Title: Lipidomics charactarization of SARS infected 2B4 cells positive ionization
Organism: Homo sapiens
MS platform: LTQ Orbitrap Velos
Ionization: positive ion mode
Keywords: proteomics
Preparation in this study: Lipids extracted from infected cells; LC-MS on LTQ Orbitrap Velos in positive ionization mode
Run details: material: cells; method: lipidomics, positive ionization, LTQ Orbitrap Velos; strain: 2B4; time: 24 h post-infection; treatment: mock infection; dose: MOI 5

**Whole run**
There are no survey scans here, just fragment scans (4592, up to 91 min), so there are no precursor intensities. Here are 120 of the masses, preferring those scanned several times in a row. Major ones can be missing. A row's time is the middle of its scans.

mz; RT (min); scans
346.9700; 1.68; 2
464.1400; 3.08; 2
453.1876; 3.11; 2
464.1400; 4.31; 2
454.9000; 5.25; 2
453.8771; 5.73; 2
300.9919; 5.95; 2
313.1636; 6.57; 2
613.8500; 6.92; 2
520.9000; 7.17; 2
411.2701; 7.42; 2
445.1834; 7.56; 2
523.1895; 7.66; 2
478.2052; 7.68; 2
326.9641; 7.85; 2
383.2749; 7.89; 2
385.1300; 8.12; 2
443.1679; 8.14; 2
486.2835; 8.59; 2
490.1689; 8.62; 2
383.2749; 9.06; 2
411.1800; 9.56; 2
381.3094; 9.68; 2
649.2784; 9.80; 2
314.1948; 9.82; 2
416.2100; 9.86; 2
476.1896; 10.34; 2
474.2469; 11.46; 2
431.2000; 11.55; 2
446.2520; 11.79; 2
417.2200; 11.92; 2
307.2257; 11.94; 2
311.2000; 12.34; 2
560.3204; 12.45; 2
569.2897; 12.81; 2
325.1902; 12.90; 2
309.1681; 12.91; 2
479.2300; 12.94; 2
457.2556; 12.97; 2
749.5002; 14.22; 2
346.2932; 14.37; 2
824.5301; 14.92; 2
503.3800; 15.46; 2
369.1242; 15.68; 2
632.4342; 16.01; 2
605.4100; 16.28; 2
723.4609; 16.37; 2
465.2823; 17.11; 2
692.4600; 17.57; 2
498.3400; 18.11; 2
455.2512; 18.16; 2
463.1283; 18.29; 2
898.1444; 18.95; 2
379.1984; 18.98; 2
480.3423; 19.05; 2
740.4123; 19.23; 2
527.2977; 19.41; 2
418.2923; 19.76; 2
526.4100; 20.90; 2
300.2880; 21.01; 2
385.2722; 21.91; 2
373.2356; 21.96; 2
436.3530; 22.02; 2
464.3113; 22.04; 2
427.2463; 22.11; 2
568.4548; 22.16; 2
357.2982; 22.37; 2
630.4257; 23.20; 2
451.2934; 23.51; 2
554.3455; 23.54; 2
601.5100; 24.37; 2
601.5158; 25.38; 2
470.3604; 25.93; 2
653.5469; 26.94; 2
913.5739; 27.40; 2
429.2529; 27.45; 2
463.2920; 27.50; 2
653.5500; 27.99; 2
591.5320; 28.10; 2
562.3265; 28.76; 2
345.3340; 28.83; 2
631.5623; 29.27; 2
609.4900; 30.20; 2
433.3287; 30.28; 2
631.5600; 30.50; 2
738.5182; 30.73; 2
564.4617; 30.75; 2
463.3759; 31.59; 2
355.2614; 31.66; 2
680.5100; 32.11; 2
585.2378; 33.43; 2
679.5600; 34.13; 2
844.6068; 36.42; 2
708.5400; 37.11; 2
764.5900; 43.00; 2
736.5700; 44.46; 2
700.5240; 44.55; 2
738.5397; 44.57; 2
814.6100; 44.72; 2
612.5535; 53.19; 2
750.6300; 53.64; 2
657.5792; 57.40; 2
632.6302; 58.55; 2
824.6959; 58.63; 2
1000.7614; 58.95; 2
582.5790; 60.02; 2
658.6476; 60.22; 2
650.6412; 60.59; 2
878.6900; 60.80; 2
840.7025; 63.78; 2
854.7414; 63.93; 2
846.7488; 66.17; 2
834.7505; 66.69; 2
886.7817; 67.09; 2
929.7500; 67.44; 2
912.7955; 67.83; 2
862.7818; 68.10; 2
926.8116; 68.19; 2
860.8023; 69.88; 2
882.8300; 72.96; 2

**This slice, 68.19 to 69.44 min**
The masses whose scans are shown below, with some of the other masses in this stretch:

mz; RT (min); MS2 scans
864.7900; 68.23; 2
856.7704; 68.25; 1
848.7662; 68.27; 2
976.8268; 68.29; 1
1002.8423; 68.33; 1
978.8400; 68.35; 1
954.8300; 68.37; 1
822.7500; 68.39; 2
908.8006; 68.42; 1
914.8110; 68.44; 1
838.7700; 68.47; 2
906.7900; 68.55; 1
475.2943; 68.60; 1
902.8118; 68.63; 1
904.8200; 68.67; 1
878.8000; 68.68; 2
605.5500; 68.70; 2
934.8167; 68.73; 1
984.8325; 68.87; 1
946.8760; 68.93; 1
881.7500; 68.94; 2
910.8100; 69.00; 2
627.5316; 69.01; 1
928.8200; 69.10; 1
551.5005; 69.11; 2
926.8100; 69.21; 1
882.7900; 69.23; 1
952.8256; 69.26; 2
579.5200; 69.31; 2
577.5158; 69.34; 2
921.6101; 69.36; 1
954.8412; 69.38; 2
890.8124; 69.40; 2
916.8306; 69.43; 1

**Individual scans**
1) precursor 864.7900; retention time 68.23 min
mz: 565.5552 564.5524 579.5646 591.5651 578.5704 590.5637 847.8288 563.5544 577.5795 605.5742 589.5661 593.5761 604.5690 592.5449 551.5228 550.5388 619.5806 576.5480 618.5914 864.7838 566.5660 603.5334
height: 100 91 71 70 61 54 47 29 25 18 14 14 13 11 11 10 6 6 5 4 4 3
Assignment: Best ion formula, uncertain: C54H104NO6+. What was isolated is the M+2 isotope of that ion.

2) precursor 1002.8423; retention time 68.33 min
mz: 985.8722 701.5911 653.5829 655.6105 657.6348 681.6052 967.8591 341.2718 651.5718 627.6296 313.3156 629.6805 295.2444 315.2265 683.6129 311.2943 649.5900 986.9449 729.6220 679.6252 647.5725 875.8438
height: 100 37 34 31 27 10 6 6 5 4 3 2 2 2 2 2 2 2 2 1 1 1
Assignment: Best ion formula, uncertain: C65H112NO6+. Class: Glycerolipids.
Peak assignments: m/z 653.5829 C44H77O3+ | m/z 657.6348 C41H85O5+ | m/z 681.6052 C45H79NO3+• | m/z 701.5911 C44H79NO5+•

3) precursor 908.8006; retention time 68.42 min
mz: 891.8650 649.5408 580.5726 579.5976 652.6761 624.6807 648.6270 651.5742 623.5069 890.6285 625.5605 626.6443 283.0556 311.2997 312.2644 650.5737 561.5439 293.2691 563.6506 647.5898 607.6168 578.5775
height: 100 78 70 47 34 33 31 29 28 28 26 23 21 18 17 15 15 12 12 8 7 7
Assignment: Best ion formula, uncertain: C59H106NO5+. This scan alone may not settle the call.

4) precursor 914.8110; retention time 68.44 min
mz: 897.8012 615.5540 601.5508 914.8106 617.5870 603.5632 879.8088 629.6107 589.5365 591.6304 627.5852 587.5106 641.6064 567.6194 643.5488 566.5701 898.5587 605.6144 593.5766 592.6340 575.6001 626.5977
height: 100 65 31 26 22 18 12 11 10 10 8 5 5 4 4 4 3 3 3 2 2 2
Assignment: Best ion formula, uncertain: C58H108NO6+. Class: Glycerolipids.
Peak assignments: m/z 589.5365 C35H73O6+ | m/z 601.5508 C40H73O3+ | m/z 615.5540 C37H75O6+ | m/z 617.5870 C41H77O3+ | m/z 629.6107 C42H79NO2+• | m/z 641.6064 C40H81O5+ | m/z 914.8106 C58H108NO6+ (precursor)

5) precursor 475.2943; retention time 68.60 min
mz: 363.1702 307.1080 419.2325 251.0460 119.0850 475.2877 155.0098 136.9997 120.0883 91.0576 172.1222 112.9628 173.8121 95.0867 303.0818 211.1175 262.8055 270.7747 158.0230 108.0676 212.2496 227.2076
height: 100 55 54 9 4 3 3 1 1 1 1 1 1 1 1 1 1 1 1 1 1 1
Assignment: Ion C28H44O4P+, likely [M+H]+ of C28H43O4P; structure open. Class: Organic phosphoric acids and derivatives.
Candidates for C28H43O4P [M+H]+, with the chance of each: 35% bis(2,4-ditert-butylphenyl) hydrogen phosphate, CC(C)(C)c1ccc(OP(=O)(O)Oc2ccc(C(C)(C)C)cc2C(C)(C)C)c(C(C)(C)C)c1 | 65% not listed
Peak assignments: m/z 251.0460 C12H12O4P+ | m/z 307.1080 C16H20O4P+ | m/z 363.1702 C20H28O4P+ | m/z 419.2325 C24H36O4P+ (C4H8 lost)

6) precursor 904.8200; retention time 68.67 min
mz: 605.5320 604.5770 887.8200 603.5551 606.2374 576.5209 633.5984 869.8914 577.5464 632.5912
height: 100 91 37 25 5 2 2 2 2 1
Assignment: The ion is C57H108NO6+. What was isolated is the M+2 isotope of that ion.

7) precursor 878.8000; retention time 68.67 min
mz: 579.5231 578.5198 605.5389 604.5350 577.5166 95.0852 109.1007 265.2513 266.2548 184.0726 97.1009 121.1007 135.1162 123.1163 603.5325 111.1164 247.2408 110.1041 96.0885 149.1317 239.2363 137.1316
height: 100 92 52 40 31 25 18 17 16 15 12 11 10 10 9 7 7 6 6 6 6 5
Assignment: Best ion formula, uncertain: C55H106NO6+. What was isolated is the M+2 isotope of that ion.

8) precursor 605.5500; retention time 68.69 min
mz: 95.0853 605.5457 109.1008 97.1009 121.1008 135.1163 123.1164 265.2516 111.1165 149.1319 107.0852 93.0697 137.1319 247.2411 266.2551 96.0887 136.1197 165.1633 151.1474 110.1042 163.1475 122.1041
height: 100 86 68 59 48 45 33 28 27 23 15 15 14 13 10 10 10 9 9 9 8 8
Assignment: The ion is C39H73O4+. Class: Glycerolipids.
Peak assignments: m/z 93.0697 C7H9+ | m/z 95.0853 C7H11+ | m/z 97.1009 C7H13+ | m/z 107.0852 C8H11+ | m/z 109.1008 C8H13+ | m/z 111.1165 C8H15+ | m/z 121.1008 C9H13+ | m/z 123.1164 C9H15+ | m/z 135.1163 C10H15+ | m/z 137.1319 C10H17+ | m/z 149.1319 C11H17+ | m/z 151.1474 C11H19+ | m/z 163.1475 C12H19+ | m/z 165.1633 C12H21+ | m/z 247.2411 C18H31+ | m/z 265.2516 C18H33O+ | m/z 605.5457 C39H73O4+ (precursor)

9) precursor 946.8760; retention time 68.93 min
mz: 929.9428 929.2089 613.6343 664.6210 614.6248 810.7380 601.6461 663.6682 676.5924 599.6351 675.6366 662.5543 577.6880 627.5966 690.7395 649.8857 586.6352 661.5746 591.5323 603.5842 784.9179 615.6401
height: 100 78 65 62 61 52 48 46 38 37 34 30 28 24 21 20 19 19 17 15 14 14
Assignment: Best ion formula, uncertain: C60H116NO6+.

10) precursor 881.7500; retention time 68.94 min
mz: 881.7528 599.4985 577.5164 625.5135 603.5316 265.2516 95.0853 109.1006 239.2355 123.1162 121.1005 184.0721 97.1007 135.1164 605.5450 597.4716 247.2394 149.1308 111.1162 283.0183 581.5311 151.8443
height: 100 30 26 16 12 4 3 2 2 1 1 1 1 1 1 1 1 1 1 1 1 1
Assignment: Ion C55H102NaO6+, likely [M+Na]+ of C55H102O6; structure open. Class: Glycerolipids.
Peak assignments: m/z 95.0853 C7H11+ | m/z 109.1006 C8H13+ | m/z 239.2355 C16H31O+ | m/z 265.2516 C18H33O+ | m/z 625.5135 C39H70NaO4+ | m/z 881.7528 C55H102NaO6+ (precursor)

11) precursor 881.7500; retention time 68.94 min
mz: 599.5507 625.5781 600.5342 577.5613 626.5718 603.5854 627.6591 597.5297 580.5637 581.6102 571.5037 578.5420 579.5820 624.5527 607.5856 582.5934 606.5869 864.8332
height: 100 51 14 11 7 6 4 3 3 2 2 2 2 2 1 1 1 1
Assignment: The ion is C55H102NaO6+. This scan alone may not settle the call.

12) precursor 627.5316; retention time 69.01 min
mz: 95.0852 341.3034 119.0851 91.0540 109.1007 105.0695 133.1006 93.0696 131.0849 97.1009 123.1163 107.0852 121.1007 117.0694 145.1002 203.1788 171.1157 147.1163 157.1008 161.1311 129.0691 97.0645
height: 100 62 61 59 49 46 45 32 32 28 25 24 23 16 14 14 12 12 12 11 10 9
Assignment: Ion C41H71O4+, likely [M+H-H2O]+ of C41H72O5; structure open. Class: Glycerolipids.
Peak assignments: m/z 91.0540 C7H7+ | m/z 93.0696 C7H9+ | m/z 95.0852 C7H11+ | m/z 97.0645 C6H9O+ | m/z 97.1009 C7H13+ | m/z 105.0695 C8H9+ | m/z 107.0852 C8H11+ | m/z 109.1007 C8H13+ | m/z 117.0694 C9H9+ | m/z 119.0851 C9H11+ | m/z 121.1007 C9H13+ | m/z 123.1163 C9H15+ | m/z 129.0691 C10H9+ | m/z 131.0849 C10H11+ | m/z 133.1006 C10H13+ | m/z 145.1002 C11H13+ | m/z 147.1163 C11H15+ | m/z 157.1008 C12H13+ | m/z 161.1311 C12H17+ | m/z 171.1157 C13H15+ | m/z 203.1788 C15H23+ | m/z 341.3034 C21H41O3+

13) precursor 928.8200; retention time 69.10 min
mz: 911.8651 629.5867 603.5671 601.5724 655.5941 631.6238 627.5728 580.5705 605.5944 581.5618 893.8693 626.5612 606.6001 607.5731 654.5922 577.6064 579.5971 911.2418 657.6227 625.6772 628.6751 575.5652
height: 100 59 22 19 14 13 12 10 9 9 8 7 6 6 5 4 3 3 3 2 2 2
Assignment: Best ion formula, uncertain: C59H108NO6+. What was isolated is the M+2 isotope of that ion.

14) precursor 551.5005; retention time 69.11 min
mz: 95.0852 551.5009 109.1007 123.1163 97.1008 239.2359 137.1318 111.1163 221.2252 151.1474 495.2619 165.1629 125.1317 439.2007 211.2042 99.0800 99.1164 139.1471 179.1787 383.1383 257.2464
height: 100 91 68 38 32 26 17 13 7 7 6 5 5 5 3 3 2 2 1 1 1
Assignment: The ion is C35H67O4+.
Peak assignments: m/z 95.0852 C7H11+ | m/z 97.1008 C7H13+ | m/z 109.1007 C8H13+ | m/z 111.1163 C8H15+ | m/z 123.1163 C9H15+ | m/z 125.1317 C9H17+ | m/z 137.1318 C10H17+ | m/z 151.1474 C11H19+ | m/z 165.1629 C12H21+ | m/z 221.2252 C16H29+ | m/z 239.2359 C16H31O+ | m/z 551.5009 C35H67O4+ (precursor)

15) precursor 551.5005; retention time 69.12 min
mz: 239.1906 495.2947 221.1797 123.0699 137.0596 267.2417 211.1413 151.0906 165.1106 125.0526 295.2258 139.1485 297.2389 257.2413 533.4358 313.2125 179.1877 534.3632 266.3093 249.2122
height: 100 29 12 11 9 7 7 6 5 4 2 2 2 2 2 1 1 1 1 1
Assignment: The ion is C35H67O4+. This scan alone may not settle the call.

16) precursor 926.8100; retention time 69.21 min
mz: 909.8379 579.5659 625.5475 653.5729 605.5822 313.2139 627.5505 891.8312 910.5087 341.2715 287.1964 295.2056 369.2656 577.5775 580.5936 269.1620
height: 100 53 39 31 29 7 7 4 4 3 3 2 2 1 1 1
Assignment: Best ion formula, uncertain: C59H108NO6+.

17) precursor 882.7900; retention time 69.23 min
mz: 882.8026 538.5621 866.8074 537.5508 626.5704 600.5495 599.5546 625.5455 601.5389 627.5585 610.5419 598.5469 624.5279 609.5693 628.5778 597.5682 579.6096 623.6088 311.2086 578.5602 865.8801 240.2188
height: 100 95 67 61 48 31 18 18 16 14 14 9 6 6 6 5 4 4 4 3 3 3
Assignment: Best ion formula, uncertain: C57H104NO5+. This scan alone may not settle the call.

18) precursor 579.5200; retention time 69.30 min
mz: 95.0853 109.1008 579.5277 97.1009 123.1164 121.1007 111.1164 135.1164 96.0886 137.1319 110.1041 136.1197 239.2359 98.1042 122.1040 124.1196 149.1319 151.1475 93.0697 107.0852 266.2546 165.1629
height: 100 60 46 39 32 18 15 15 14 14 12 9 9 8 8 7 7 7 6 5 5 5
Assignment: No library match. No confident formula. Low-mass fragments fit 151.1475 C11H19+, 149.1319 C11H17+, 137.1319 C10H17+, 135.1164 C10H15+, 123.1164 C9H15+, 121.1007 C9H13+, 111.1164 C8H15+, 109.1008 C8H13+, 107.0852 C8H11+, 97.1009 C7H13+, 95.0853 C7H11+, 93.0697 C7H9+.

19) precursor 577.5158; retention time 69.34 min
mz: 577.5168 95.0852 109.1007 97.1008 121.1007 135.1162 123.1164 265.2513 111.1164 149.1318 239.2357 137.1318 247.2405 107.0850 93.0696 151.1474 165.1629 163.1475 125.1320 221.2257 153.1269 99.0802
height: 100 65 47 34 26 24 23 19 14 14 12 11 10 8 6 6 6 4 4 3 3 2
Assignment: The ion is C37H69O4+. Class: Glycerolipids.
Peak assignments: m/z 93.0696 C7H9+ | m/z 95.0852 C7H11+ | m/z 97.1008 C7H13+ | m/z 107.0850 C8H11+ | m/z 109.1007 C8H13+ | m/z 111.1164 C8H15+ | m/z 121.1007 C9H13+ | m/z 123.1164 C9H15+ | m/z 125.1320 C9H17+ | m/z 135.1162 C10H15+ | m/z 137.1318 C10H17+ | m/z 149.1318 C11H17+ | m/z 151.1474 C11H19+ | m/z 153.1269 C10H17O+ | m/z 163.1475 C12H19+ | m/z 165.1629 C12H21+ | m/z 221.2257 C16H29+ | m/z 239.2357 C16H31O+ | m/z 247.2405 C18H31+ | m/z 265.2513 C18H33O+ | m/z 577.5168 C37H69O4+ (precursor)

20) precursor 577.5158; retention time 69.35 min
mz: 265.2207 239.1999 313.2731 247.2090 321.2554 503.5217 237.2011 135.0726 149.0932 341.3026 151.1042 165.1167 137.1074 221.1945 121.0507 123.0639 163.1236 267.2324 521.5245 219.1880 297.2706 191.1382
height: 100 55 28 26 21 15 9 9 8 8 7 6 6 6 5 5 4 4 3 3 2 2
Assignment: Best ion formula, uncertain: C37H69O4+.

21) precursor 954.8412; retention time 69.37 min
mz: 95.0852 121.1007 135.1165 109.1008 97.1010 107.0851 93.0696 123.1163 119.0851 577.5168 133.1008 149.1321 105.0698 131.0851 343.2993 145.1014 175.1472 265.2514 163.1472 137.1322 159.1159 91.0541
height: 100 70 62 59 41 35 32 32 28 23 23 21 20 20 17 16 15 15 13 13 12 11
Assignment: Best ion formula, uncertain: C61H112NO6+.
Peak assignments: m/z 91.0541 C7H7+ | m/z 93.0696 C7H9+ | m/z 95.0852 C7H11+ | m/z 97.1010 C7H13+ | m/z 105.0698 C8H9+ | m/z 107.0851 C8H11+ | m/z 109.1008 C8H13+ | m/z 119.0851 C9H11+ | m/z 121.1007 C9H13+ | m/z 123.1163 C9H15+ | m/z 131.0851 C10H11+ | m/z 133.1008 C10H13+ | m/z 135.1165 C10H15+ | m/z 137.1322 C10H17+ | m/z 145.1014 C11H13+ | m/z 149.1321 C11H17+ | m/z 159.1159 C12H15+ | m/z 163.1472 C12H19+ | m/z 175.1472 C13H19+ | m/z 265.2514 C18H33O+ | m/z 343.2993 C24H39O+ | m/z 577.5168 C37H69O4+

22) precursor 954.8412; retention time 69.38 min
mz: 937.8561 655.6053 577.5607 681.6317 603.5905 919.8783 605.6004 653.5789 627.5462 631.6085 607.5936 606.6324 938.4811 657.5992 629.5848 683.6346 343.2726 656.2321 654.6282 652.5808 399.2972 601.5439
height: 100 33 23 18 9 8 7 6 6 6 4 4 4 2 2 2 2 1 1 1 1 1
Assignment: The ion is C61H112NO6+. This scan alone may not settle the call. Much of the strong signal is not assigned to this ion.

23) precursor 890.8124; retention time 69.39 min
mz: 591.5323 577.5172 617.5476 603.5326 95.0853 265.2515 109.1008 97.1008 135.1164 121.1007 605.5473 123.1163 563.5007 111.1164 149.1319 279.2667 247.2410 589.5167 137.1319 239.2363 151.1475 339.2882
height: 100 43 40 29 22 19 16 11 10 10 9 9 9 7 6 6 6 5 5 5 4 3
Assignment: Lipid: TG 53:2 (C56H104O6, [M+NH4]+).
Peak assignments: m/z 95.0853 C7H11+ | m/z 97.1008 C7H13+ | m/z 109.1008 C8H13+ | m/z 111.1164 C8H15+ | m/z 121.1007 C9H13+ | m/z 123.1163 C9H15+ | m/z 135.1164 C10H15+ | m/z 137.1319 C10H17+ | m/z 149.1319 C11H17+ | m/z 151.1475 C11H19+ | m/z 239.2363 C16H31O+ | m/z 247.2410 C18H31+ | m/z 265.2515 C18H33O+ | m/z 279.2667 C19H35O+ | m/z 563.5007 C36H67O4+ | m/z 577.5172 C37H69O4+ | m/z 589.5167 C38H69O4+ | m/z 591.5323 C38H71O4+ | m/z 603.5326 C39H71O4+ | m/z 605.5473 C39H73O4+ | m/z 617.5476 C40H73O4+

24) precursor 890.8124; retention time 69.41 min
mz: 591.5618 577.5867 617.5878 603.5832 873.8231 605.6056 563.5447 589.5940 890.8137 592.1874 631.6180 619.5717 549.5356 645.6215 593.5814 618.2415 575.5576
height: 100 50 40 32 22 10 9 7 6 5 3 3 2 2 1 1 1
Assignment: Best ion formula, uncertain: C56H108NO6+. This scan alone may not settle the call.

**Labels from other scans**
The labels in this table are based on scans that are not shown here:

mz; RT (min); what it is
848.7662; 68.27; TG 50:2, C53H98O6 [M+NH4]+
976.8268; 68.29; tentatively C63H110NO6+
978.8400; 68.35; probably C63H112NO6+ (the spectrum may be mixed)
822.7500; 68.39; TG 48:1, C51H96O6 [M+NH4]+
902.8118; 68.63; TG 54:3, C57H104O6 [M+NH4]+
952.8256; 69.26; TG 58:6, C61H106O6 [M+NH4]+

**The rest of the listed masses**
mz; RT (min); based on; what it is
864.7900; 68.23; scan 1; perhaps an isotope peak of C54H104NO6+
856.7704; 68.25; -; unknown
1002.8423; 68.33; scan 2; tentatively C65H112NO6+
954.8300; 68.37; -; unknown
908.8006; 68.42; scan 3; tentatively C59H106NO5+
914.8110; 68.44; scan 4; tentatively C58H108NO6+
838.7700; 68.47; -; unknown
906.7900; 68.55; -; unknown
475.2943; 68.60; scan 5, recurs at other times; probably C28H43O4P [M+H]+ (perhaps background, or a peak's tail)
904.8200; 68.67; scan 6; perhaps an isotope peak of C57H108NO6+
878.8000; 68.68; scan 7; perhaps an isotope peak of C55H106NO6+
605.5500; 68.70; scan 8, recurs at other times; C39H73O4+ (perhaps background, or a peak's tail)
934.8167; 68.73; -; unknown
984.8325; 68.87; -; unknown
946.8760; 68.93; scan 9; tentatively C60H116NO6+
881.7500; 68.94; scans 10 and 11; probably C55H102O6 [M+Na]+
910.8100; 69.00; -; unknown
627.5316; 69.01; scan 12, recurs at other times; probably C41H72O5 [M+H-H2O]+ (perhaps background, or a peak's tail)
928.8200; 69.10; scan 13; perhaps an isotope peak of C59H108NO6+
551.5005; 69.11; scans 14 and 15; C35H67O4+
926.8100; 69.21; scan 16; tentatively C59H108NO6+
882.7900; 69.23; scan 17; tentatively C57H104NO5+
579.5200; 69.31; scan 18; unknown
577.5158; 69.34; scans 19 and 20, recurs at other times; C37H69O4+ (perhaps background, or a peak's tail)
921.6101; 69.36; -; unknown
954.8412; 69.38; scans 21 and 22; tentatively C61H112NO6+
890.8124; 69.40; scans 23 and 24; TG 53:2, C56H104O6 [M+NH4]+
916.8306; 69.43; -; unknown